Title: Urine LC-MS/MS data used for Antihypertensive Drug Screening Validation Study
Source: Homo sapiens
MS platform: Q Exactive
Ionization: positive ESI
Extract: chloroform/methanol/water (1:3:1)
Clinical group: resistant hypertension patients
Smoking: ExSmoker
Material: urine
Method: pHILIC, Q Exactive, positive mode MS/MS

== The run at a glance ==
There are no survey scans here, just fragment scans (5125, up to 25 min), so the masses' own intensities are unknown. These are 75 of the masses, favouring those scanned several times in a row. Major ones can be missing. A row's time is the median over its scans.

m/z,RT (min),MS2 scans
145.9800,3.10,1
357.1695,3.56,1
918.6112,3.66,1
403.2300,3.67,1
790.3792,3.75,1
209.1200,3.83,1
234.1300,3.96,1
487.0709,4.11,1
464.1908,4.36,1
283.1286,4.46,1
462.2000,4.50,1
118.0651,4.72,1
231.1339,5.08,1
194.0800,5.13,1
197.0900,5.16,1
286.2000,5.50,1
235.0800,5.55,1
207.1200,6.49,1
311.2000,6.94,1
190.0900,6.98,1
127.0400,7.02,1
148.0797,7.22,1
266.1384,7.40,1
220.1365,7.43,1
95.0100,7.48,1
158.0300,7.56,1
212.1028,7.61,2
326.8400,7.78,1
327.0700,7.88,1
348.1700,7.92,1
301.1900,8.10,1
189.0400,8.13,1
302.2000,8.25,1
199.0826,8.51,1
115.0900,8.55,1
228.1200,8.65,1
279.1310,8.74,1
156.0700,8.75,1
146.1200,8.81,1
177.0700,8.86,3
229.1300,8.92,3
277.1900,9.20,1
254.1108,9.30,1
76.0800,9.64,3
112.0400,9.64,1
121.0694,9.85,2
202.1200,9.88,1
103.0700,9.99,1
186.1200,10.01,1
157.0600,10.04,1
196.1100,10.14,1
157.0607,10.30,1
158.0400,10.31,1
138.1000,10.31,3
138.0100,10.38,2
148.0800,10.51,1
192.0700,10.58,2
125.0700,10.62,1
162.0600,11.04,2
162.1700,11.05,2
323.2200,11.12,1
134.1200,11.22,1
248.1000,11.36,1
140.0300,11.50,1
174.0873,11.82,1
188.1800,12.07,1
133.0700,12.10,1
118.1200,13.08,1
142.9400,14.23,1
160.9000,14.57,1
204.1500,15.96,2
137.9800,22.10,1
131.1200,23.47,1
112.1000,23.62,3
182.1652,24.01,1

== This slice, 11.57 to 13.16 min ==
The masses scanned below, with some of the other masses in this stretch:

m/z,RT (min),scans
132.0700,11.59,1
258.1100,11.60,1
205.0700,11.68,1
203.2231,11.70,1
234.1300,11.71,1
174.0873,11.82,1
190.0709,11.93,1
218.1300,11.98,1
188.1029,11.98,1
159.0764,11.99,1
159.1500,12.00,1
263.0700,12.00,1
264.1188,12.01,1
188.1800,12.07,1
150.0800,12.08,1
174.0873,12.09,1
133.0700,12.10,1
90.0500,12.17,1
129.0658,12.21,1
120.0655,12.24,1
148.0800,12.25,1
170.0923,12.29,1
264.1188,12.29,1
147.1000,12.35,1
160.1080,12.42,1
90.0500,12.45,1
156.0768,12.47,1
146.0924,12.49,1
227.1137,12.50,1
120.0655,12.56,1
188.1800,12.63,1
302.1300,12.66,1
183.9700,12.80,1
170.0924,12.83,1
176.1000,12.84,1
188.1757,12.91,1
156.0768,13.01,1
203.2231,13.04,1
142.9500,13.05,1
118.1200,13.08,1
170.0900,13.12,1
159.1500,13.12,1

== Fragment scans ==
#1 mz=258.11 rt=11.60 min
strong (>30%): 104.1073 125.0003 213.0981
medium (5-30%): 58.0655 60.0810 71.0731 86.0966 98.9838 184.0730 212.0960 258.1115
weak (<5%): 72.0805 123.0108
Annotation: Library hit: Glycero-3-phosphocholine; C8H20NO6P; [M+H]+; C[N+](C)(C)CCOP(=O)([O-])OCC(O)CO.
Peak formulas, by exact mass: 258.1115 = precursor | 184.0730 = C5H15NO4P+ loss of C3H6O2 | 125.0003 = C2H6O4P+ | 104.1073 = C5H14NO+ | 98.9838 = H4O4P+ | 86.0966 = C5H12N+ | 60.0810 = C3H10N+ | 58.0655 = C3H8N+

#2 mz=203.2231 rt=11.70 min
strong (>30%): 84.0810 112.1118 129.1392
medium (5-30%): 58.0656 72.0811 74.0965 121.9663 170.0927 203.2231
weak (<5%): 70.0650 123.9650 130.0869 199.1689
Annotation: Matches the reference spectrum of Spermine. Formula C10H26N4, ion [M+H]+, structure NCCCNCCCCNCCCN. No standard was run, so an isomer is possible.
Peak formulas, by exact mass: 203.2231 = precursor | 129.1392 = C7H17N2+ loss of C3H10N2 | 84.0810 = C5H10N+ | 72.0811 = C4H10N+ | 70.0650 = C4H8N+ | 58.0656 = C3H8N+

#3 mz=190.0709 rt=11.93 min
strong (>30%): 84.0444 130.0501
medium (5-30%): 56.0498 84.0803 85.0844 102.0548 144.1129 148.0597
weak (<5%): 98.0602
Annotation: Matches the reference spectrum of N-acetyl-dl-glutamic acid. Formula C7H11NO5, ion [M+H]+, structure CC(=O)NC(CCC(=O)O)C(=O)O. Class: Organic acids and derivatives > Carboxylic acids and derivatives.
Peak formulas, by exact mass: 148.0597 = C5H10NO4+ loss of C2H2O | 130.0501 = C5H8NO3+ loss of C2H4O2 | 102.0548 = C4H8NO2+ loss of C3H4O3 | 84.0444 = C4H6NO+ | 56.0498 = C3H6N+

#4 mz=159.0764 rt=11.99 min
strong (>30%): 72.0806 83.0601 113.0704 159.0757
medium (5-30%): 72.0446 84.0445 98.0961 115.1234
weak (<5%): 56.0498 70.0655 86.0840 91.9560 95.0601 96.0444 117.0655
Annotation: Tentative: 5-hydroxyectoine (C6H10N2O3, [M+H]+), CC1=NC(C(=O)O)C(O)CN1, or a close isomer.
Peak formulas, by exact mass: 159.0757 = precursor | 117.0655 = C4H9N2O2+ loss of C2H2O | 113.0704 = C5H9N2O+ loss of CH2O2 | 96.0444 = C5H6NO+ loss of CH5NO2 | 95.0601 = C5H7N2+ loss of CH2O2 + H2O | 84.0445 = C4H6NO+ loss of C2H5NO2 | 83.0601 = C4H7N2+ loss of C2H4O3 | 72.0446 = C3H6NO+ loss of C3H5NO2 | 56.0498 = C3H6N+

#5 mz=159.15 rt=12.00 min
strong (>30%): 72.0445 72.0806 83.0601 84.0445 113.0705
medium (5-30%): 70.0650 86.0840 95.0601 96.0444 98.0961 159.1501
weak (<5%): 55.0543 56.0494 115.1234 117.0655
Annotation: Small ions: 98.0961 C6H12N+, 72.0806 C4H10N+, 72.0445 C3H6NO+, 70.0650 C4H8N+. Formula: undetermined. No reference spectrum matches.

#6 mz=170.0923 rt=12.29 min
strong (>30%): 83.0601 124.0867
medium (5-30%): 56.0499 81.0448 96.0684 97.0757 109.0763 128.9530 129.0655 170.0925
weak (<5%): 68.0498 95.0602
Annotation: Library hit: 3-methylhistidine; C7H11N3O2; [M+H]+; Cn1cncc1CC(N)C(=O)O. Ambiguous: alpha-Methylhistidine (CC(N)(Cc1c[nH]cn1)C(=O)O) fits too. Compound class: Organic acids and derivatives / Carboxylic acids and derivatives.
Peak formulas, by exact mass: 170.0925 = precursor | 124.0867 = C6H10N3+ loss of CH2O2 | 109.0763 = C6H9N2+ loss of CH3NO2 | 97.0757 = C5H9N2+ loss of C2H3NO2 | 95.0602 = C5H7N2+ loss of C2H5NO2 | 83.0601 = C4H7N2+ loss of C3H5NO2 | 81.0448 = C4H5N2+ loss of C3H7NO2 | 68.0498 = C4H6N+ | 56.0499 = C3H6N+

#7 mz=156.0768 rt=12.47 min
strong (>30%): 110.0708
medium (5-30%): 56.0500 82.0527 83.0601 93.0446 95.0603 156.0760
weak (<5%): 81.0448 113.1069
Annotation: C6H9N3O2, seen as [M+H]+. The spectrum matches histidine, NC(Cc1c[nH]cn1)C(=O)O (MSI level 2). Stereochemistry is not determined.
Peak formulas, by exact mass: 156.0760 = precursor | 110.0708 = C5H8N3+ histidine immonium | 95.0603 = C5H7N2+ loss of CH3NO2 | 93.0446 = C5H5N2+ loss of CH5NO2 | 83.0601 = C4H7N2+ loss of C2H3NO2 | 81.0448 = C4H5N2+ loss of C2H5NO2 | 56.0500 = C3H6N+

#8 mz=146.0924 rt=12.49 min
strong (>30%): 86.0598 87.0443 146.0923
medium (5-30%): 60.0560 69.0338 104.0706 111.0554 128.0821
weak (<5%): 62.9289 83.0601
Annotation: Level 2: 4-guanidinobutanoic acid | C5H11N3O2 | [M+H]+ | N=C(N)NCCCC(=O)O. Compound class: Organic acids and derivatives / Carboxylic acids and derivatives.
Peak formulas, by exact mass: 146.0923 = precursor | 128.0821 = C5H10N3O+ loss of H2O | 111.0554 = C5H7N2O+ loss of H2O + NH3 | 104.0706 = C4H10NO2+ loss of CH2N2 | 87.0443 = C4H7O2+ loss of CH5N3 | 86.0598 = C4H8NO+ loss of CH4N2O | 83.0601 = C4H7N2+ loss of CH5NO2 | 69.0338 = C4H5O+ loss of CH7N3O

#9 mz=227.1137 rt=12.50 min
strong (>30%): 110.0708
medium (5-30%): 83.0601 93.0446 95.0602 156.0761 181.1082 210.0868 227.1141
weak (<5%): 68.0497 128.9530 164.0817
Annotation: Putatively Carnosine (C9H14N4O3, [M+H]+): NCCC(=O)NC(Cc1c[nH]cn1)C(=O)O. (Organic acids and derivatives / Peptidomimetics).
Peak formulas, by exact mass: 227.1141 = precursor | 210.0868 = C9H12N3O3+ loss of NH3 | 181.1082 = C8H13N4O+ loss of CH2O2 | 164.0817 = C8H10N3O+ loss of CH5NO2 | 156.0761 = C6H10N3O2+ loss of C3H5NO | 110.0708 = C5H8N3+ histidine immonium | 95.0602 = C5H7N2+ | 93.0446 = C5H5N2+ | 83.0601 = C4H7N2+ | 68.0497 = C4H6N+

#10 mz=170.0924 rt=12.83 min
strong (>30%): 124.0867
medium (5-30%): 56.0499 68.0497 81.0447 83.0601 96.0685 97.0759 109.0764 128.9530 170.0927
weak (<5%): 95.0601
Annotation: Putatively 3-methylhistidine (C7H11N3O2, [M+H]+): Cn1cncc1CC(N)C(=O)O The isomer alpha-Methylhistidine (CC(N)(Cc1c[nH]cn1)C(=O)O) fits about as well. Class: Organic acids and derivatives > Carboxylic acids and derivatives.
Peak formulas, by exact mass: 170.0927 = precursor | 124.0867 = C6H10N3+ loss of CH2O2 | 109.0764 = C6H9N2+ loss of CH3NO2 | 97.0759 = C5H9N2+ loss of C2H3NO2 | 95.0601 = C5H7N2+ loss of C2H5NO2 | 83.0601 = C4H7N2+ loss of C3H5NO2 | 81.0447 = C4H5N2+ loss of C3H7NO2 | 68.0497 = C4H6N+ | 56.0499 = C3H6N+

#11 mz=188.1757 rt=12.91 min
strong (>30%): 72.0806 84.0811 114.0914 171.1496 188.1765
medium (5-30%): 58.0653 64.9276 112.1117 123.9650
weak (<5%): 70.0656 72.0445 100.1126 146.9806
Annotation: C9H21N3O, seen as [M+H]+. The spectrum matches N8-Acetylspermidine, CC(O)=NCCCCNCCCN (MSI level 2). Regioisomers cannot be ruled out by MS2. Belongs to Organic acids and derivatives / Carboximidic acids and derivatives.
Peak formulas, by exact mass: 188.1765 = precursor | 171.1496 = C9H19N2O+ loss of NH3 | 114.0914 = C6H12NO+ loss of C3H10N2 | 112.1117 = C7H14N+ loss of C2H8N2O | 84.0811 = C5H10N+ | 72.0806 = C4H10N+ | 72.0445 = C3H6NO+ | 70.0656 = C4H8N+ | 58.0653 = C3H8N+

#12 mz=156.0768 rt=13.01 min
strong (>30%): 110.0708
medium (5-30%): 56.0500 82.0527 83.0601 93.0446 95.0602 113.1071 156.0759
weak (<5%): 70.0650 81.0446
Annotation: C6H9N3O2, seen as [M+H]+. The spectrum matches histidine, NC(Cc1c[nH]cn1)C(=O)O (MSI level 2). Compound class: Organic acids and derivatives > Carboxylic acids and derivatives.
Peak formulas, by exact mass: 156.0759 = precursor | 110.0708 = C5H8N3+ histidine immonium | 95.0602 = C5H7N2+ loss of CH3NO2 | 93.0446 = C5H5N2+ loss of CH5NO2 | 83.0601 = C4H7N2+ loss of C2H3NO2 | 81.0446 = C4H5N2+ loss of C2H5NO2 | 56.0500 = C3H6N+

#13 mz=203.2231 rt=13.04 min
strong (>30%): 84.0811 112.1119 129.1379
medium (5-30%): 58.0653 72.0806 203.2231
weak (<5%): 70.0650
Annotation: [M+H]+ of Spermine (C10H26N4); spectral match. NCCCNCCCCNCCCN Stereochemistry is not determined. Compound class: Organic nitrogen compounds > Organonitrogen compounds.
Peak formulas, by exact mass: 203.2231 = precursor | 129.1379 = C7H17N2+ loss of C3H10N2 | 84.0811 = C5H10N+ | 72.0806 = C4H10N+ | 70.0650 = C4H8N+ | 58.0653 = C3H8N+

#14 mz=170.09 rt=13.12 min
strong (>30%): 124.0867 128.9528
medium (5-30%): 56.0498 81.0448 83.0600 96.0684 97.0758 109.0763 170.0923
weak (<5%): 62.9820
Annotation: Small ions: 56.0498 C3H6N+. Formula: undetermined. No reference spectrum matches.

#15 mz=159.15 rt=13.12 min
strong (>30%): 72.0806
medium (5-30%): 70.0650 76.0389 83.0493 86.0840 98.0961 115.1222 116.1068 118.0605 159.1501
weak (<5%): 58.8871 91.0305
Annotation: Small ions: 116.1068 C6H14NO+, 98.0961 C6H12N+, 72.0806 C4H10N+, 70.0650 C4H8N+. Formula: undetermined. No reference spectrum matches.

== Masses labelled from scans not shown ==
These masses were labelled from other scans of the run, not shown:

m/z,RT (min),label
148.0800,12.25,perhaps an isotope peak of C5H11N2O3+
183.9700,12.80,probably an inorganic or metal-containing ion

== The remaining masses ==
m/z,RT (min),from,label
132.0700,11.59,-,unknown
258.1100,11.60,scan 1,"putatively Glycero-3-phosphocholine, C8H20NO6P [M+H]+"
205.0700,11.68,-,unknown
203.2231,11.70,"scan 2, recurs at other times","putatively Spermine, C10H26N4 [M+H]+ (perhaps background, or a peak's tail)"
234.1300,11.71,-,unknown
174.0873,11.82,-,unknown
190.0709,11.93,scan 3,"putatively N-acetyl-dl-glutamic acid, C7H11NO5 [M+H]+"
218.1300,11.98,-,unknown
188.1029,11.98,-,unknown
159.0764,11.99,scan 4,"tentatively 5-hydroxyectoine or an isomer, C6H10N2O3 [M+H]+"
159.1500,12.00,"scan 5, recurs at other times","unknown (perhaps background, or a peak's tail)"
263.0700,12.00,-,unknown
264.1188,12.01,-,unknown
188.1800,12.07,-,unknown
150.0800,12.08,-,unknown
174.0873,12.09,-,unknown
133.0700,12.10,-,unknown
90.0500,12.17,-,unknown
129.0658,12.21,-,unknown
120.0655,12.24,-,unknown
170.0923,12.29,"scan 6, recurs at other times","putatively 3-methylhistidine or an isomer, C7H11N3O2 [M+H]+ (perhaps background, or a peak's tail)"
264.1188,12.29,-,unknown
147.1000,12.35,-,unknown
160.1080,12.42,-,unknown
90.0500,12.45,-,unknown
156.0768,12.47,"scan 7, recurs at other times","putatively histidine, C6H9N3O2 [M+H]+ (perhaps background, or a peak's tail)"
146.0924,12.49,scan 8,"putatively 4-guanidinobutanoic acid, C5H11N3O2 [M+H]+"
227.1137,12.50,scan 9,"putatively Carnosine, C9H14N4O3 [M+H]+"
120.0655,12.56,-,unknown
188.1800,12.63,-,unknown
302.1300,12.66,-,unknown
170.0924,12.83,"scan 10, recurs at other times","putatively 3-methylhistidine or an isomer, C7H11N3O2 [M+H]+ (perhaps background, or a peak's tail)"
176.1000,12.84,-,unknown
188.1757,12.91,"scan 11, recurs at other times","putatively N8-Acetylspermidine, C9H21N3O [M+H]+ (perhaps background, or a peak's tail)"
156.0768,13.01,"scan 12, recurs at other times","putatively histidine, C6H9N3O2 [M+H]+ (perhaps background, or a peak's tail)"
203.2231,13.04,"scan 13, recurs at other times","putatively Spermine, C10H26N4 [M+H]+ (perhaps background, or a peak's tail)"
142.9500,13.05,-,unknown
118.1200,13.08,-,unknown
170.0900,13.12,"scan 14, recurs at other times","unknown (perhaps background, or a peak's tail)"
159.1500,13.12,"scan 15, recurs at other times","unknown (perhaps background, or a peak's tail)"